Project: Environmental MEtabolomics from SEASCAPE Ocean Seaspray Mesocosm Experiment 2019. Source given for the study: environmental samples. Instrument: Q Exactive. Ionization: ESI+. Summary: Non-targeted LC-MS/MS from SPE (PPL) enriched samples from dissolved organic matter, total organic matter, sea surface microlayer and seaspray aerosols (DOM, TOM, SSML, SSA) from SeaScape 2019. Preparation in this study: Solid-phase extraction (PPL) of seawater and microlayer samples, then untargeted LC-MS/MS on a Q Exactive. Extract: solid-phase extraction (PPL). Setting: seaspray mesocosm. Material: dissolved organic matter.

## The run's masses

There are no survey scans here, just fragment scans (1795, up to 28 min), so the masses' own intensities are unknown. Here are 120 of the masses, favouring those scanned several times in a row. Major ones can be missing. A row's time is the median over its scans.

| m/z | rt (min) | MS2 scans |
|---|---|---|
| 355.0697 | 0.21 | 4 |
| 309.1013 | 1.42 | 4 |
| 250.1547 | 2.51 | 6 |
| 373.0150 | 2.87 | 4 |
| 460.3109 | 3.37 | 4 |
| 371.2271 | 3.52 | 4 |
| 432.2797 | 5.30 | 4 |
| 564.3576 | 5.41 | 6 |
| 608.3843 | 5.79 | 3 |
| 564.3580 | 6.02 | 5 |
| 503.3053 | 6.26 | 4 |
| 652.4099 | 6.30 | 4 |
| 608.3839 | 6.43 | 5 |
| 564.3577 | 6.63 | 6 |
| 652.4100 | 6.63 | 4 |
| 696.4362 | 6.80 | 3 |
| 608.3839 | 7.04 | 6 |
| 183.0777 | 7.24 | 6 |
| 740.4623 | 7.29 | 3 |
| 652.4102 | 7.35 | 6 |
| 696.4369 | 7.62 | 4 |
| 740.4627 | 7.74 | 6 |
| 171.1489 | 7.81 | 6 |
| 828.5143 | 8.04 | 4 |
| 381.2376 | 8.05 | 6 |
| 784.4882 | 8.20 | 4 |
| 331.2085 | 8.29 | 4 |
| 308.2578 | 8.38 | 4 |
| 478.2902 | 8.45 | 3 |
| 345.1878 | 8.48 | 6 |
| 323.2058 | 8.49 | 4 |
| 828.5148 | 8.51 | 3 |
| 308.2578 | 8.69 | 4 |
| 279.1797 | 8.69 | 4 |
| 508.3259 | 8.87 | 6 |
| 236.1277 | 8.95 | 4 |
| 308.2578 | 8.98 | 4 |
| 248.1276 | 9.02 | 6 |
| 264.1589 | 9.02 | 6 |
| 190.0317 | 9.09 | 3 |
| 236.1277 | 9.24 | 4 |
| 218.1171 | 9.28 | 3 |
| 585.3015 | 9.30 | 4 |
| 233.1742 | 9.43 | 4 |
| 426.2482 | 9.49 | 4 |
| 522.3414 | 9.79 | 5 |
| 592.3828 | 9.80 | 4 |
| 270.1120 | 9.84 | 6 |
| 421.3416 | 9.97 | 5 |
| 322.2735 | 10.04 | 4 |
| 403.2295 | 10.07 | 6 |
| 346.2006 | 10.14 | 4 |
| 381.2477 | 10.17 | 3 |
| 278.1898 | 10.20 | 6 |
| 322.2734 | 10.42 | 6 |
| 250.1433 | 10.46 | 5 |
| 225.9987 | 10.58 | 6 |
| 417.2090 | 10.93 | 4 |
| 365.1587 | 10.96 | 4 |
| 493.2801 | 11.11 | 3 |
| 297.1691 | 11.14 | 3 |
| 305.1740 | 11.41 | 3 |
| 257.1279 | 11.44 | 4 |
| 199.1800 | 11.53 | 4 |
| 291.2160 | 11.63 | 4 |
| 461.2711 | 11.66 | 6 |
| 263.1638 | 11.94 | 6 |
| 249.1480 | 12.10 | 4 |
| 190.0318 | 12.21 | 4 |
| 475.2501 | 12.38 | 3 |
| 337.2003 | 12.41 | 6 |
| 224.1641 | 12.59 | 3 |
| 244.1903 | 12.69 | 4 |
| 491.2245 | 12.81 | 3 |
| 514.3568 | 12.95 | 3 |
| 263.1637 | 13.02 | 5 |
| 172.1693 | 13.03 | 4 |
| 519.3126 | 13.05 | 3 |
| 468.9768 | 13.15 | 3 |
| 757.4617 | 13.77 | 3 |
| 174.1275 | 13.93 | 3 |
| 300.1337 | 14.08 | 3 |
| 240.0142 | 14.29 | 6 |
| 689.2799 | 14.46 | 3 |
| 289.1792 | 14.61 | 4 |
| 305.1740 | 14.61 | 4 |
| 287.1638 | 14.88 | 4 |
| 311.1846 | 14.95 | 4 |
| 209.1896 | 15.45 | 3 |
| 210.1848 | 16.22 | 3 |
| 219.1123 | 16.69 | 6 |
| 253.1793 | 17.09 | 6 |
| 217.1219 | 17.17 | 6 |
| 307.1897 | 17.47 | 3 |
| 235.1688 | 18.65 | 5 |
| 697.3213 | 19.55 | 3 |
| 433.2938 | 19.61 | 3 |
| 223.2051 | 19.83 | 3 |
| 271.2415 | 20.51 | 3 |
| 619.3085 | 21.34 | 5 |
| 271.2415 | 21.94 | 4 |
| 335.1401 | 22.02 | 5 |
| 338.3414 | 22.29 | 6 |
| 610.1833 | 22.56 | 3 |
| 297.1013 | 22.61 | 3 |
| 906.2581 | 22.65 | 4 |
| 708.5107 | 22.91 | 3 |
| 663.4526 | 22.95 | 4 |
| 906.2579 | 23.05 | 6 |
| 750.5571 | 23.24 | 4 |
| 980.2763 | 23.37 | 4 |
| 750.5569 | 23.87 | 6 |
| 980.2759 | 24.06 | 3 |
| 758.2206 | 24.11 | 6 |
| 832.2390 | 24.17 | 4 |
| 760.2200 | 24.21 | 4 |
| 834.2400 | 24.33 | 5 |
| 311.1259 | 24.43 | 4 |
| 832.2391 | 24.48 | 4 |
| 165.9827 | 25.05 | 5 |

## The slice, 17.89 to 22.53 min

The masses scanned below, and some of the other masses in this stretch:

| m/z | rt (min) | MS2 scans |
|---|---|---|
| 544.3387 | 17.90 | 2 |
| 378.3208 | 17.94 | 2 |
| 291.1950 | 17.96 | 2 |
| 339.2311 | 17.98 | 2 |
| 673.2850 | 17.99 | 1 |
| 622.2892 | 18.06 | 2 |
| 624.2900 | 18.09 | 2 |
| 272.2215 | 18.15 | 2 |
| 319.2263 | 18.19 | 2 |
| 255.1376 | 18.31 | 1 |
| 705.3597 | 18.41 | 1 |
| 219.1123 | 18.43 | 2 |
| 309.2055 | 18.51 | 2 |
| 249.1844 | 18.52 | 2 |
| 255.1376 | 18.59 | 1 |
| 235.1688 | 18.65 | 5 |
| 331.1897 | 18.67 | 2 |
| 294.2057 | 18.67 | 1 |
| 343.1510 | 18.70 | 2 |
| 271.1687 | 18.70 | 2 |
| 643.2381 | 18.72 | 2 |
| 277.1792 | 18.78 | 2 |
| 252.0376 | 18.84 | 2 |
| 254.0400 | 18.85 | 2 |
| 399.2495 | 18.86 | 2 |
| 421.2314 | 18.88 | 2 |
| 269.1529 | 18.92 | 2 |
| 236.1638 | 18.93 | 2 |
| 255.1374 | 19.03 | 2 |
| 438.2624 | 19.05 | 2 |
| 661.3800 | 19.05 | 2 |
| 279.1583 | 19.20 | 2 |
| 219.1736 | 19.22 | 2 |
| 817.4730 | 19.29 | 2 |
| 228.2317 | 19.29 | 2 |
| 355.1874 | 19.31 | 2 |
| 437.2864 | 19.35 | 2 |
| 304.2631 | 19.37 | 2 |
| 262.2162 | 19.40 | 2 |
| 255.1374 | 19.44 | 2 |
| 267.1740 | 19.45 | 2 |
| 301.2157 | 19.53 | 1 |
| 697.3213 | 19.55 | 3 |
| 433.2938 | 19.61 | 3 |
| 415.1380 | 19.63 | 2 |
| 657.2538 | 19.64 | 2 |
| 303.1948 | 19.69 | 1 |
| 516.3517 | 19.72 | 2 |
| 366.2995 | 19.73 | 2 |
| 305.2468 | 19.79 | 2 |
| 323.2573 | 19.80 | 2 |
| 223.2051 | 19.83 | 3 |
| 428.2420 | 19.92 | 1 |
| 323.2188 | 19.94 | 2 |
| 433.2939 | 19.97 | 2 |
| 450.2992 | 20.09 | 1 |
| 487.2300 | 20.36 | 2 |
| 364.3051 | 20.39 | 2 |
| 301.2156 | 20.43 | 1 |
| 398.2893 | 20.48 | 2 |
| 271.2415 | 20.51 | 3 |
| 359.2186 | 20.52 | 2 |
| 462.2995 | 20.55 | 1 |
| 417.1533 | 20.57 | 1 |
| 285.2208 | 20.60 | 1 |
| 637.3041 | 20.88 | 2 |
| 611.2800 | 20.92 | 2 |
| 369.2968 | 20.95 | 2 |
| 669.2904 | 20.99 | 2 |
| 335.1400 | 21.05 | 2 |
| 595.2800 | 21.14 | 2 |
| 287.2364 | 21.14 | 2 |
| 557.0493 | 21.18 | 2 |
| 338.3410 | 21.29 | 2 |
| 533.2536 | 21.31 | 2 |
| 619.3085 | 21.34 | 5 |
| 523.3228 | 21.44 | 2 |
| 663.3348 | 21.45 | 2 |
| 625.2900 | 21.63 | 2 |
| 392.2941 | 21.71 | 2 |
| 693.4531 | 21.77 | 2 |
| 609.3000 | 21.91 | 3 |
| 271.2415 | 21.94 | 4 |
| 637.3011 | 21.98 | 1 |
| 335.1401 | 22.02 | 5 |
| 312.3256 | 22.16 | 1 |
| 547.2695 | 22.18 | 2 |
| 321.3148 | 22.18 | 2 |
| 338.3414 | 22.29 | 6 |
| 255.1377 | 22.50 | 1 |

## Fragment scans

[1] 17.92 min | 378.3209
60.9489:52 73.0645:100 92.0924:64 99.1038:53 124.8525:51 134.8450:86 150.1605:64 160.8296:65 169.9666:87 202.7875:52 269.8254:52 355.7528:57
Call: Ion formula C20H44NO5+; adduct and structure open. A better scan would help confirm this.

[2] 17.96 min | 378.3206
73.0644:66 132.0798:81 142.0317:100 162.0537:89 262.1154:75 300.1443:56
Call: Ion formula C20H44NO5+; adduct and structure open. A better scan would help confirm this.

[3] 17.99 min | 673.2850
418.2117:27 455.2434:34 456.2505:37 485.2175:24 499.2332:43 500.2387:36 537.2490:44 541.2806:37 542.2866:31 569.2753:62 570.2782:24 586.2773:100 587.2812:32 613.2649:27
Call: Ion C36H41N4O9+, likely [M+H]+ of C36H40N4O9; structure open. Confidence 0.76.
Annotated peaks:
  418.2117 = C25H28N3O3+
  455.2434 = C28H31N4O2+
  500.2387 = C26H34N3O7+ (loss of C10H7NO2)
  537.2490 = C32H33N4O4+ (loss of C4H8O5)
  541.2806 = C32H37N4O4+ (loss of C4H4O5)
  542.2866 = C32H38N4O4+•
  569.2753 = C33H37N4O5+ (loss of C3H4O4)
  613.2649 = C34H37N4O7+ (loss of C2H4O2)

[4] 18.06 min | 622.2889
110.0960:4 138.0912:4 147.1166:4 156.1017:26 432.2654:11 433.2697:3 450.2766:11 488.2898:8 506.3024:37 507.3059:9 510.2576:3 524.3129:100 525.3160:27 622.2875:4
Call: Neutral losses: H3PO4 to 524.3129. Fragments with one fitting formula: 156.1017 C8H14NO2+.

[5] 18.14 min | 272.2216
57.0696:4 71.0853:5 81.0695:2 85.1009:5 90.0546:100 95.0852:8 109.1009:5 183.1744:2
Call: [M+H]+ of C15H29NO3; probably 2-(dodecanoylamino)propanoic acid, CCCCCCCCCCCC(=O)NC(C)C(=O)O or a near isomer. Confidence 0.83. Class: Carboxylic acids and derivatives.
Candidates for C15H29NO3 [M+H]+, with the chance of each:
  2-(dodecanoylamino)propanoic acid, CCCCCCCCCCCC(=O)NC(C)C(=O)O 0.27
  N-Dodecanoyl-N-methylglycine, CCCCCCCCCCCC(=O)N(C)CC(=O)O 0.17
  none of these 0.56
Annotated peaks:
  71.0853 = C5H11+
  85.1009 = C6H13+ (loss of C9H17NO3)
  90.0546 = C3H8NO2+ (loss of C12H22O)
  95.0852 = C7H11+ (loss of C8H19NO3)
  109.1009 = C8H13+ (loss of C7H17NO3)

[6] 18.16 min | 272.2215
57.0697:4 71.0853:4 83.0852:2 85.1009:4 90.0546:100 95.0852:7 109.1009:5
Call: [M+H]+ of C15H29NO3; probably 2-(dodecanoylamino)propanoic acid, CCCCCCCCCCCC(=O)NC(C)C(=O)O or a near isomer. Confidence 0.83.
Candidates for C15H29NO3 [M+H]+, with the chance of each:
  2-(dodecanoylamino)propanoic acid, CCCCCCCCCCCC(=O)NC(C)C(=O)O 0.27
  N-Dodecanoyl-N-methylglycine, CCCCCCCCCCCC(=O)N(C)CC(=O)O 0.17
  none of these 0.56
Annotated peaks:
  85.1009 = C6H13+ (loss of C9H17NO3)
  90.0546 = C3H8NO2+ (loss of C12H22O)
  95.0852 = C7H11+ (loss of C8H19NO3)
  109.1009 = C8H13+ (loss of C7H17NO3)

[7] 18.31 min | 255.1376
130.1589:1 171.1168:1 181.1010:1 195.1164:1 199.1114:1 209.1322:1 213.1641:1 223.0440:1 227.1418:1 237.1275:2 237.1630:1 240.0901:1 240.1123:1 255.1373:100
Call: Ion C17H19O2+, likely [M+H]+ of C17H18O2; structure open. A better scan would help confirm this. Confidence 0.83.
Annotated peaks:
  171.1168 = C13H15+ (loss of C4H4O2)
  181.1010 = C14H13+ (loss of C3H6O2)
  195.1164 = C15H15+ (loss of C2H4O2)
  199.1114 = C14H15O+ (loss of C3H4O)
  209.1322 = C16H17+ (loss of CH2O2)
  227.1418 = C16H19O+ (loss of CO)
  237.1275 = C17H17O+ (loss of H2O)
  255.1373 = C17H19O2+ (precursor)

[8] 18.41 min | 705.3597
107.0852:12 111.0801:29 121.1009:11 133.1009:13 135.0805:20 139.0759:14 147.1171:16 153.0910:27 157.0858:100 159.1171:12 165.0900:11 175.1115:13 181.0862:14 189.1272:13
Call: Fragments with one fitting formula: 157.0858 C8H13O3+, 153.0910 C9H13O2+, 135.0805 C9H11O+, 133.1009 C10H13+, 121.1009 C9H13+, 111.0801 C7H11O+, 107.0852 C8H11+.

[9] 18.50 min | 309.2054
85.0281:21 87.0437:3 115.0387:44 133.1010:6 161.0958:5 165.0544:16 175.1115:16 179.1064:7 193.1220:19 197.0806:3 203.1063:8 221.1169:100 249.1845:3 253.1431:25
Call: Ion C18H29O4+, likely [M+H]+ of C18H28O4; structure open. Confidence 0.84.
Annotated peaks:
  85.0281 = C4H5O2+
  115.0387 = C5H7O3+ (loss of C13H22O)
  133.1010 = C10H13+ (loss of C8H16O4)
  161.0958 = C11H13O+ (loss of C7H16O3)
  165.0544 = C9H9O3+ (loss of C9H20O)
  175.1115 = C12H15O+ (loss of C6H14O3)
  179.1064 = C11H15O2+ (loss of C7H14O2)
  193.1220 = C12H17O2+ (loss of C6H12O2)
  221.1169 = C13H17O3+ (loss of C5H12O)
  253.1431 = C14H21O4+ (loss of C4H8)

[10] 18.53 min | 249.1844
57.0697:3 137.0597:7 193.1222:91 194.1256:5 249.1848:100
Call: [M+H]+ of C16H24O2, probably 3',5'-Bis(tert-butyl)-4'-hydroxyacetophenone, CC(=O)c1cc(C(C)(C)C)c(O)c(C(C)(C)C)c1. Confidence 0.86.
Candidates for C16H24O2 [M+H]+, with the chance of each:
  3',5'-Bis(tert-butyl)-4'-hydroxyacetophenone, CC(=O)c1cc(C(C)(C)C)c(O)c(C(C)(C)C)c1 0.86
  1-(3,5-dibutyl-4-hydroxyphenyl)ethanone, CCCCc1cc(C(C)=O)cc(CCCC)c1O 0.04
  none of these 0.10
Annotated peaks:
  137.0597 = C8H9O2+ (loss of C8H16)
  193.1222 = C12H17O2+ (loss of C4H8)
  249.1848 = C16H25O2+ (precursor)

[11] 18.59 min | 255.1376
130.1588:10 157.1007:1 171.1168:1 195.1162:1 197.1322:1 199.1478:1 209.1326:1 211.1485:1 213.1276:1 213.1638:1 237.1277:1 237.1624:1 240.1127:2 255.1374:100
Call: Ion formula C17H19O2+; adduct and structure open.

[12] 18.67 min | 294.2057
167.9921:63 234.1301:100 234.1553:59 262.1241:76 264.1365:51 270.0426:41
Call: Ion formula probably C17H28NO3+. A better scan would help confirm this.

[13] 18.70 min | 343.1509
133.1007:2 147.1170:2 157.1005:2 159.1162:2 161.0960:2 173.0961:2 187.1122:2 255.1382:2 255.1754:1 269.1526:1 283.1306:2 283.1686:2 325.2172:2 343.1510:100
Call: Ion formula probably C18H24NaO5+. Confidence 0.83.
Annotated peaks:
  133.1007 = C10H13+
  147.1170 = C11H15+ (loss of C7H9NaO5)
  157.1005 = C12H13+ (loss of C6H11NaO5)
  159.1162 = C12H15+ (loss of C6H9NaO5)
  161.0960 = C11H13O+ (loss of C7H11NaO4)
  173.0961 = C12H13O+ (loss of C6H11NaO4)
  187.1122 = C13H15O+ (loss of C5H9NaO4)
  255.1382 = C17H19O2+
  269.1526 = C18H21O2+
  283.1306 = C16H20NaO3+ (loss of C2H4O2)
  343.1510 = C18H24NaO5+ (precursor)

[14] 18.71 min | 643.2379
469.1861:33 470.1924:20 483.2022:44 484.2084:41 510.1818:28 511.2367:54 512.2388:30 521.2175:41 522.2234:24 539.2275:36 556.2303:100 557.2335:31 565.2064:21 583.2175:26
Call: Ion C34H35N4O9+, likely [M+H]+ of C34H34N4O9; structure open. Confidence 0.81.
Annotated peaks:
  483.2022 = C28H27N4O4+ (loss of C6H8O5)
  510.1818 = C33H24N3O3+
  522.2234 = C28H32N3O7+ (loss of C6H3NO2)
  565.2064 = C32H29N4O6+ (loss of C2H6O3)
  583.2175 = C32H31N4O7+ (loss of C2H4O2)

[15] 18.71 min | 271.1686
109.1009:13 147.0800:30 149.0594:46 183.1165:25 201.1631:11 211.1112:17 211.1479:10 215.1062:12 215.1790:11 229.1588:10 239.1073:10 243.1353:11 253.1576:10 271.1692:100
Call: Ion formula C18H23O2+; adduct and structure open. A better scan would help confirm this. Confidence 0.95.
Annotated peaks:
  109.1009 = C8H13+ (loss of C10H10O2)
  147.0800 = C10H11O+ (loss of C8H12O)
  149.0594 = C9H9O2+ (loss of C9H14)
  183.1165 = C14H15+ (loss of C4H8O2)
  201.1631 = C15H21+ (loss of C3H2O2)
  211.1112 = C15H15O+ (loss of C3H8O)
  211.1479 = C16H19+ (loss of C2H4O2)
  215.1062 = C14H15O2+ (loss of C4H8)
  215.1790 = C16H23+ (loss of C2O2)
  229.1588 = C16H21O+ (loss of C2H2O)
  253.1576 = C18H21O+ (loss of H2O)
  271.1692 = C18H23O2+ (precursor)

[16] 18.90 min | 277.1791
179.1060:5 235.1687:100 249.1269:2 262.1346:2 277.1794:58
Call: Ion C17H25O3+, likely [M+H]+ of C17H24O3; structure open. Confidence 0.73.
Candidates for C17H24O3 [M+H]+, with the chance of each:
  (3,6-ditert-butyl-2-formylphenyl) acetate, CC(=O)Oc1c(C(C)(C)C)ccc(C(C)(C)C)c1C=O 0.09
  (2,6-ditert-butyl-4-formylphenyl) acetate, CC(=O)Oc1c(C(C)(C)C)cc(C=O)cc1C(C)(C)C 0.04
  CC(=O)OC=C1C=C(C(C)(C)C)C(=O)C(C(C)(C)C)=C1 0.03
  none of these 0.84
Annotated peaks:
  179.1060 = C11H15O2+ (loss of C6H10O)
  235.1687 = C15H23O2+ (loss of C2H2O)
  277.1794 = C17H25O3+ (precursor)

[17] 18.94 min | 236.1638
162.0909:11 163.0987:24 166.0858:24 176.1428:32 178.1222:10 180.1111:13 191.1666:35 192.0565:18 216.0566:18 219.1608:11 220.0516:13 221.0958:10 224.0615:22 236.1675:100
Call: Neutral losses: C2H4O2 to 176.1428. Formula candidates: C14H22NO2+, score 0.82. Top candidate: [M+H]+ of C14H21NO2. If C14H22NO2+: assigned ions: 178.1222 C11H16NO+, 176.1428 C12H18N+, 166.0858 C9H12NO2+, 162.0909 C10H12NO+.

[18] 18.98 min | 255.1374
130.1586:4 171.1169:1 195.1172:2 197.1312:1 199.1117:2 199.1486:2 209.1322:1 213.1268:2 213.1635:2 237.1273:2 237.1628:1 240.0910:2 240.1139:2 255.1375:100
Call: Ion formula C17H19O2+; adduct and structure open. Confidence 0.99.
Annotated peaks:
  171.1169 = C13H15+ (loss of C4H4O2)
  195.1172 = C15H15+ (loss of C2H4O2)
  197.1312 = C15H17+ (loss of C2H2O2)
  199.1117 = C14H15O+ (loss of C3H4O)
  199.1486 = C15H19+ (loss of C2O2)
  209.1322 = C16H17+ (loss of CH2O2)
  213.1268 = C15H17O+ (loss of C2H2O)
  237.1273 = C17H17O+ (loss of H2O)
  240.1139 = C16H16O2+•
  255.1375 = C17H19O2+ (precursor)

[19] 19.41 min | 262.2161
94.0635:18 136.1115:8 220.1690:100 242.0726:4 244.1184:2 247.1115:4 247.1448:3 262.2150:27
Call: Ion formula probably C17H28NO+. Another ion of the same compound would help confirm this. Confidence 0.76.
Annotated peaks:
  136.1115 = C9H14N+ (loss of C8H14O)
  220.1690 = C14H22NO+ (loss of C3H6)
  262.2150 = C17H28NO+ (precursor)

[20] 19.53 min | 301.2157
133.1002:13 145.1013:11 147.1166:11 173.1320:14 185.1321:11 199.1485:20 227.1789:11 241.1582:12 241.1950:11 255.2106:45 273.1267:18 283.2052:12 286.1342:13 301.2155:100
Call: Ion formula C20H29O2+; adduct and structure open. Confidence 1.00.
Annotated peaks:
  133.1002 = C10H13+ (loss of C10H16O2)
  145.1013 = C11H13+ (loss of C9H16O2)
  147.1166 = C11H15+ (loss of C9H14O2)
  173.1320 = C13H17+ (loss of C7H12O2)
  185.1321 = C14H17+ (loss of C6H12O2)
  199.1485 = C15H19+ (loss of C5H10O2)
  227.1789 = C17H23+ (loss of C3H6O2)
  241.1582 = C17H21O+ (loss of C3H8O)
  241.1950 = C18H25+ (loss of C2H4O2)
  255.2106 = C19H27+ (loss of CH2O2)
  283.2052 = C20H27O+ (loss of H2O)
  301.2155 = C20H29O2+ (precursor)

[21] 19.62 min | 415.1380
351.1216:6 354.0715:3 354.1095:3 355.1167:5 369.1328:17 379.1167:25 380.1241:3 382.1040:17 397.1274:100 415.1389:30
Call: Ion C22H23O8+, likely [M+H]+ of C22H22O8; structure open. Confidence 0.97.
Annotated peaks:
  351.1216 = C21H19O5+ (loss of CH2O2 + H2O)
  355.1167 = C20H19O6+ (loss of C2H4O2)
  369.1328 = C21H21O6+ (loss of CH2O2)
  379.1167 = C22H19O6+ (loss of 2 H2O)
  382.1040 = C21H18O7+•
  397.1274 = C22H21O7+ (loss of H2O)
  415.1389 = C22H23O8+ (precursor)

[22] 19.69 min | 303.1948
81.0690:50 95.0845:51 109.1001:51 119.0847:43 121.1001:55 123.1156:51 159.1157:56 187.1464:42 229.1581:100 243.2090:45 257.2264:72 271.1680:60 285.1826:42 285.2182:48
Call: Ion formula probably C19H27O3+. May be an in-source fragment. Confidence 0.54.
Annotated peaks:
  81.0690 = C6H9+
  95.0845 = C7H11+
  109.1001 = C8H13+ (loss of C11H14O3)
  119.0847 = C9H11+ (loss of C10H16O3)
  121.1001 = C9H13+ (loss of C10H14O3)
  123.1156 = C9H15+ (loss of C10H12O3)
  159.1157 = C12H15+ (loss of C7H12O3)
  229.1581 = C16H21O+ (loss of C3H6O2)
  271.1680 = C18H23O2+ (loss of CH4O)

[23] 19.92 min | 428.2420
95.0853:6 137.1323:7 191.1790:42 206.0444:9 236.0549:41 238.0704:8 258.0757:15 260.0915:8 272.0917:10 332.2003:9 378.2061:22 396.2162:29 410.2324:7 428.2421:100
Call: Ion formula C25H34NO5+; adduct and structure open. Confidence 0.99.
Annotated peaks:
  95.0853 = C7H11+
  137.1323 = C10H17+
  191.1790 = C14H23+
  206.0444 = C10H8NO4+
  236.0549 = C11H10NO5+ (loss of C14H24)
  238.0704 = C11H12NO5+ (loss of C14H22)
  258.0757 = C14H12NO4+ (loss of C11H22O)
  260.0915 = C14H14NO4+ (loss of C11H20O)
  272.0917 = C15H14NO4+ (loss of C10H20O)
  332.2003 = C23H26NO+
  378.2061 = C24H28NO3+
  396.2162 = C24H30NO4+ (loss of CH4O)
  410.2324 = C25H32NO4+ (loss of H2O)
  428.2421 = C25H34NO5+ (precursor)

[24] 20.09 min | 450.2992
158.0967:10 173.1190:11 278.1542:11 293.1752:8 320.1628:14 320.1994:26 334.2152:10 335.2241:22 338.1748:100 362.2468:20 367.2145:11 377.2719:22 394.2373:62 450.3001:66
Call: Ion C29H40NO3+, likely [M+H]+ of C29H39NO3; structure open. Confidence 0.73.
Annotated peaks:
  158.0967 = C11H12N+
  173.1190 = C12H15N+•
  278.1542 = C19H20NO+ (loss of C10H20O2)
  320.1628 = C21H22NO2+ (loss of C8H18O)
  320.1994 = C22H26NO+ (loss of C7H14O2)
  334.2152 = C23H28NO+ (loss of C6H12O2)
  335.2241 = C23H29NO+•
  338.1748 = C21H24NO3+ (loss of C8H16)
  362.2468 = C25H32NO+ (loss of C4H8O2)
  367.2145 = C23H29NO3+•
  394.2373 = C25H32NO3+ (loss of C4H8)
  450.3001 = C29H40NO3+ (precursor)

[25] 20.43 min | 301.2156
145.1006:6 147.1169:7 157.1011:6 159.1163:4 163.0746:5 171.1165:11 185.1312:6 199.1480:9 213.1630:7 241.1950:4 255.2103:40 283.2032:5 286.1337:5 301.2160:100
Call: Ion formula C20H29O2+; adduct and structure open. Confidence 0.99.
Annotated peaks:
  145.1006 = C11H13+ (loss of C9H16O2)
  147.1169 = C11H15+ (loss of C9H14O2)
  157.1011 = C12H13+ (loss of C8H16O2)
  159.1163 = C12H15+ (loss of C8H14O2)
  163.0746 = C10H11O2+ (loss of C10H18)
  171.1165 = C13H15+ (loss of C7H14O2)
  185.1312 = C14H17+ (loss of C6H12O2)
  199.1480 = C15H19+ (loss of C5H10O2)
  213.1630 = C16H21+ (loss of C4H8O2)
  241.1950 = C18H25+ (loss of C2H4O2)
  255.2103 = C19H27+ (loss of CH2O2)
  301.2160 = C20H29O2+ (precursor)

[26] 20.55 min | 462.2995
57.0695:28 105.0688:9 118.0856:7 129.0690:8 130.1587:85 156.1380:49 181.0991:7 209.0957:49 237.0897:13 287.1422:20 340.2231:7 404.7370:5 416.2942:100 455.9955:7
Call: Ion formula probably C30H40NO3+. Confidence 0.81.
Annotated peaks:
  57.0695 = C4H9+
  105.0688 = C8H9+
  118.0856 = C5H12NO2+
  129.0690 = C10H9+
  130.1587 = C8H20N+
  156.1380 = C9H18NO+
  209.0957 = C15H13O+
  237.0897 = C16H13O2+
  287.1422 = C21H19O+ (loss of C9H21NO2)
  416.2942 = C29H38NO+ (loss of CH2O2)

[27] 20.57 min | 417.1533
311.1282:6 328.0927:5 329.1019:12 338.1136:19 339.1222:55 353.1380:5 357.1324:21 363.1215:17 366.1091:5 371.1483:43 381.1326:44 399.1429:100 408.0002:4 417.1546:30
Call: Ion formula C22H25O8+; adduct and structure open. Confidence 1.00.
Annotated peaks:
  329.1019 = C18H17O6+ (loss of C4H8O2)
  338.1136 = C20H18O5+•
  339.1222 = C20H19O5+ (loss of C2H6O3)
  353.1380 = C21H21O5+ (loss of CH2O2 + H2O)
  357.1324 = C20H21O6+ (loss of C2H4O2)
  363.1215 = C22H19O5+ (loss of 3 H2O)
  371.1483 = C21H23O6+ (loss of CH2O2)
  381.1326 = C22H21O6+ (loss of 2 H2O)
  399.1429 = C22H23O7+ (loss of H2O)
  417.1546 = C22H25O8+ (precursor)

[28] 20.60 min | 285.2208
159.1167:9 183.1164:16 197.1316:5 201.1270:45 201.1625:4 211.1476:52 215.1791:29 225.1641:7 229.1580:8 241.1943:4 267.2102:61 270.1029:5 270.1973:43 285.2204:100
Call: Ion formula C20H29O+; adduct and structure open. Confidence 1.00.
Annotated peaks:
  159.1167 = C12H15+ (loss of C8H14O)
  183.1164 = C14H15+ (loss of C6H14O)
  197.1316 = C15H17+ (loss of C5H12O)
  201.1270 = C14H17O+ (loss of C6H12)
  201.1625 = C15H21+ (loss of C5H8O)
  211.1476 = C16H19+ (loss of C4H10O)
  215.1791 = C16H23+ (loss of C4H6O)
  225.1641 = C17H21+ (loss of C3H8O)
  229.1580 = C16H21O+ (loss of C4H8)
  241.1943 = C18H25+ (loss of C2H4O)
  267.2102 = C20H27+ (loss of H2O)
  270.1973 = C19H26O+•
  285.2204 = C20H29O+ (precursor)

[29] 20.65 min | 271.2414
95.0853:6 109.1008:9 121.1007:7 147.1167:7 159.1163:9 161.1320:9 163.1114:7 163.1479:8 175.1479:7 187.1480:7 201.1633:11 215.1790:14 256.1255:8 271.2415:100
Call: Ion formula C20H31+; adduct and structure open. Confidence 1.00.
Annotated peaks:
  95.0853 = C7H11+ (loss of C13H20)
  109.1008 = C8H13+ (loss of C12H18)
  121.1007 = C9H13+ (loss of C11H18)
  147.1167 = C11H15+ (loss of C9H16)
  159.1163 = C12H15+ (loss of C8H16)
  161.1320 = C12H17+ (loss of C8H14)
  163.1479 = C12H19+ (loss of C8H12)
  175.1479 = C13H19+ (loss of C7H12)
  187.1480 = C14H19+ (loss of C6H12)
  201.1633 = C15H21+ (loss of C5H10)
  215.1790 = C16H23+ (loss of C4H8)
  271.2415 = C20H31+ (precursor)

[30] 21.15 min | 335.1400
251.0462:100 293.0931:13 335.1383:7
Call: Ion C18H24O4P+, likely [M+H]+ of C18H23O4P; structure open. Confidence 0.98. Class: Organic phosphoric acids and derivatives.
Candidates for C18H23O4P [M+H]+, with the chance of each:
  bis(2-propan-2-ylphenyl) hydrogen phosphate, CC(C)c1ccccc1OP(=O)(O)Oc1ccccc1C(C)C 0.06
  bis(4-propan-2-ylphenyl) hydrogen phosphate, CC(C)c1ccc(OP(=O)(O)Oc2ccc(C(C)C)cc2)cc1 0.06
  bis(3-propan-2-ylphenyl) hydrogen phosphate, CC(C)c1cccc(OP(=O)(O)Oc2cccc(C(C)C)c2)c1 0.06
  none of these 0.82
Annotated peaks:
  251.0462 = C12H12O4P+ (loss of C6H12)
  293.0931 = C15H18O4P+ (loss of C3H6)
  335.1383 = C18H24O4P+ (precursor)

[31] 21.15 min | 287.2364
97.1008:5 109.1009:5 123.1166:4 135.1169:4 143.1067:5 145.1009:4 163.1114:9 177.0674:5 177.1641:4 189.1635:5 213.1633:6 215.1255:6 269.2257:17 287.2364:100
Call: Ion formula C20H31O+; adduct and structure open. Confidence 1.00.
Annotated peaks:
  97.1008 = C7H13+ (loss of C13H18O)
  109.1009 = C8H13+ (loss of C12H18O)
  123.1166 = C9H15+ (loss of C11H16O)
  135.1169 = C10H15+ (loss of C10H16O)
  145.1009 = C11H13+ (loss of C9H18O)
  163.1114 = C11H15O+ (loss of C9H16)
  177.1641 = C13H21+ (loss of C7H10O)
  189.1635 = C14H21+ (loss of C6H10O)
  213.1633 = C16H21+ (loss of C4H10O)
  269.2257 = C20H29+ (loss of H2O)
  287.2364 = C20H31O+ (precursor)

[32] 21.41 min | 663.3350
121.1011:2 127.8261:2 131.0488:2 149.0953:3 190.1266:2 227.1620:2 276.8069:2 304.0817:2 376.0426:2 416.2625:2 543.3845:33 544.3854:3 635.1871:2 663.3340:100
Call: Fragments with one fitting formula: 149.0953 C10H13O+, 121.1011 C9H13+.

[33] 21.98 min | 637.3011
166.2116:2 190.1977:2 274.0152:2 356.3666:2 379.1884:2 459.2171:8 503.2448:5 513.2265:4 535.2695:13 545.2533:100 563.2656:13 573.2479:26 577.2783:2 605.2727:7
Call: Ion C37H41N4O6+, likely [M+H]+ of C37H40N4O6; structure open. Confidence 0.97.
Candidates for C37H40N4O6 [M+H]+, with the chance of each:
  C=Cc1c(C)c2cc3nc(c(CC(=O)OC)c4[nH]c(cc5nc(cc1[nH]2)C(C)=C5CC)c(C)c4C(=O)OC)C(CCC(=O)OC)=C3C (in silico) 0.08
  C=Cc1cc2cc3[nH]c(cc4nc(cc5nc(cc1[nH]2)C(C)=C5CCC(=O)OC)C(CCC(=O)OC)=C4C)c(C)c3CCC(=O)OC 0.03
  none of these 0.89
Annotated peaks:
  513.2265 = C32H33O6+ (loss of C5H8N4)
  535.2695 = C33H35N4O3+ (loss of C4H6O3)
  545.2533 = C34H33N4O3+ (loss of C3H8O3)
  573.2479 = C35H33N4O4+
  605.2727 = C36H37N4O5+ (loss of CH4O)

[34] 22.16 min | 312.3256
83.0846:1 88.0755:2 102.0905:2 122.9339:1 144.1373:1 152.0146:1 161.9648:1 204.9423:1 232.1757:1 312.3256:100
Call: Ion C20H42NO+, likely [M+H]+ of C20H41NO; structure open. Confidence 0.90.
Candidates for C20H41NO [M+H]+, with the chance of each:
  Icosanamide, CCCCCCCCCCCCCCCCCCCC(N)=O 0.28
  4-hexadecylmorpholine, CCCCCCCCCCCCCCCCN1CCOCC1 0.12
  none of these 0.60
Annotated peaks:
  83.0846 = C6H11+
  88.0755 = C4H10NO+
  102.0905 = C5H12NO+
  144.1373 = C8H18NO+ (loss of C12H24)
  312.3256 = C20H42NO+ (precursor)

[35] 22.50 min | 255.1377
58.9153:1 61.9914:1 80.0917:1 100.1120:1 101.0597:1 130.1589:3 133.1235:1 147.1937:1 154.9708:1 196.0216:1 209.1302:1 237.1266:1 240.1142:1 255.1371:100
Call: Ion formula probably C17H19O2+. The call may need more than this one scan.

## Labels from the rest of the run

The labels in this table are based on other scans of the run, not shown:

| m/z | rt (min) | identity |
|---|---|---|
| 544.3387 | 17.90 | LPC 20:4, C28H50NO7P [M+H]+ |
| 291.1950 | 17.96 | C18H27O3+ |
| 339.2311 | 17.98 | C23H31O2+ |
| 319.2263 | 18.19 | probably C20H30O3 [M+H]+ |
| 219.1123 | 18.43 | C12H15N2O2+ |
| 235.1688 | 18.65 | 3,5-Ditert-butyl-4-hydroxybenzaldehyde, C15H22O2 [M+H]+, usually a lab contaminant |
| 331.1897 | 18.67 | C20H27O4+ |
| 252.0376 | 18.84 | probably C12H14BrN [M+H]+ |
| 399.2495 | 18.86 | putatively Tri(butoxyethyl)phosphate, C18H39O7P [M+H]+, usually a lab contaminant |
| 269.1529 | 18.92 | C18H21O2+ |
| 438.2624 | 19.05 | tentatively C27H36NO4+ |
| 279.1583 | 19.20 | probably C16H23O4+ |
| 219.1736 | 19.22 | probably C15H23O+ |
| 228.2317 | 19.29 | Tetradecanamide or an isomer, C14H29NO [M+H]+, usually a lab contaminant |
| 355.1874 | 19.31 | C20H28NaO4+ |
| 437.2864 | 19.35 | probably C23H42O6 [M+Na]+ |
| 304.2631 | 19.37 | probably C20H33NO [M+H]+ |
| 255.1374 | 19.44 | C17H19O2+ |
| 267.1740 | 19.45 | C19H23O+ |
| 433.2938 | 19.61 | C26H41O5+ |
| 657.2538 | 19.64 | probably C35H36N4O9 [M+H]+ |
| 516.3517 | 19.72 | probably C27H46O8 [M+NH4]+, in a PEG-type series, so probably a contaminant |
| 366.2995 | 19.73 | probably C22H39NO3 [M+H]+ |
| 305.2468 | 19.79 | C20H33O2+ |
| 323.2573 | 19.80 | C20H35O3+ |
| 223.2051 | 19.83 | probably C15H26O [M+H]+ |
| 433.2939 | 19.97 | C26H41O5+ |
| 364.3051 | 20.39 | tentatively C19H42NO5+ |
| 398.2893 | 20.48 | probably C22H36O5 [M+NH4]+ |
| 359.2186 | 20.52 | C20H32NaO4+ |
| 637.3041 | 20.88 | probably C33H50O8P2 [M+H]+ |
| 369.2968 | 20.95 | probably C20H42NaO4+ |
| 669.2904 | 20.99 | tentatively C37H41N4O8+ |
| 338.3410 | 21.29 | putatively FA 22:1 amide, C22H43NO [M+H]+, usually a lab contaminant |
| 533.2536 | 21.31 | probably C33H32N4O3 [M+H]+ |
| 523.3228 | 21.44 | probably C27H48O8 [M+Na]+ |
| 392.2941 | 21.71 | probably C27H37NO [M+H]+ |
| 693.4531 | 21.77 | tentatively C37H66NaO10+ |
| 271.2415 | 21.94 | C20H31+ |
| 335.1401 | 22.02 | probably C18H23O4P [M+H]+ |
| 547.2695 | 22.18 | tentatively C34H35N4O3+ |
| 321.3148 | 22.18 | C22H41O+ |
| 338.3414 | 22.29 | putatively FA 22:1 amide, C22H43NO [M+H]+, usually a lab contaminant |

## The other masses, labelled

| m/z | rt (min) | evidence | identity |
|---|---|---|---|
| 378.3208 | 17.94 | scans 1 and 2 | probably C20H44NO5+ |
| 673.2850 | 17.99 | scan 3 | probably C36H40N4O9 [M+H]+ |
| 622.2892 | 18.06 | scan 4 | unknown |
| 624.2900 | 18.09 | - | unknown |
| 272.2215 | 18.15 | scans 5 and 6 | likely 2-(dodecanoylamino)propanoic acid or an isomer, C15H29NO3 [M+H]+ |
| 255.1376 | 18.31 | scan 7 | probably C17H18O2 [M+H]+ |
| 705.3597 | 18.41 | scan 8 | unknown |
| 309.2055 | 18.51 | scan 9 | probably C18H28O4 [M+H]+ |
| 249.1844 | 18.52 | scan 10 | likely 3',5'-Bis(tert-butyl)-4'-hydroxyacetophenone, C16H24O2 [M+H]+, usually a lab contaminant |
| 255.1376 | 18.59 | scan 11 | probably C17H19O2+ |
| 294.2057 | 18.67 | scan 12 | tentatively C17H28NO3+ |
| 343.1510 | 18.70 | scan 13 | tentatively C18H24NaO5+ |
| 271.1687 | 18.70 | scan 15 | probably C18H23O2+ |
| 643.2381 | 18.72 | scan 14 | probably C34H34N4O9 [M+H]+ |
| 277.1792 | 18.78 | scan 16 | probably C17H24O3 [M+H]+ |
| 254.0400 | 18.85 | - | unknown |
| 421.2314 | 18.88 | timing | probably [M+Na]+ of the molecule that gives 399.2495 (putatively Tri(butoxyethyl)phosphate), usually a lab contaminant |
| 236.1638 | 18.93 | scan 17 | unknown |
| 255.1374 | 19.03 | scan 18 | C17H19O2+ |
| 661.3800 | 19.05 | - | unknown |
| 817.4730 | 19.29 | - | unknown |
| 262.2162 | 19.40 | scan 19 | tentatively C17H28NO+ |
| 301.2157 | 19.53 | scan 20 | C20H29O2+ |
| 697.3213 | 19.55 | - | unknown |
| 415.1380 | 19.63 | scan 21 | probably C22H22O8 [M+H]+ |
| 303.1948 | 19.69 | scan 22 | tentatively C19H27O3+ |
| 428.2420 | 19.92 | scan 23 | C25H34NO5+ |
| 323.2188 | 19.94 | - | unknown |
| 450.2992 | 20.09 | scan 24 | probably C29H39NO3 [M+H]+ |
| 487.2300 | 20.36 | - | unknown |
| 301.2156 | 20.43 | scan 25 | C20H29O2+ |
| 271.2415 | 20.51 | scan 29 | C20H31+ |
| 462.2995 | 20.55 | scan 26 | tentatively C30H40NO3+ |
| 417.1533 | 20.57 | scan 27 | C22H25O8+ |
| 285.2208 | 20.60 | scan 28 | C20H29O+ |
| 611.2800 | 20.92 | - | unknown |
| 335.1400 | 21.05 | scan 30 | probably C18H23O4P [M+H]+ |
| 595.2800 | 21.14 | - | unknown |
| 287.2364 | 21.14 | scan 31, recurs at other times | C20H31O+ (perhaps background, or a peak's tail) |
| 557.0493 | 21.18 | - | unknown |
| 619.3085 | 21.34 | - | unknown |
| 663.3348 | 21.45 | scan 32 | unknown |
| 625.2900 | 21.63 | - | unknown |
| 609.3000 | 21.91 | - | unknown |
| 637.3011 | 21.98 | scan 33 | probably C37H40N4O6 [M+H]+ |
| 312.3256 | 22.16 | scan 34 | probably C20H41NO [M+H]+ |
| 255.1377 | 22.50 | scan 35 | tentatively C17H19O2+ |

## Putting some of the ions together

- At 18.86 min, 2 masses probably come from one molecule, putatively Tri(butoxyethyl)phosphate (C18H39O7P), usually a lab contaminant: 399.2495 [M+H]+ and 421.2314 [M+Na]+.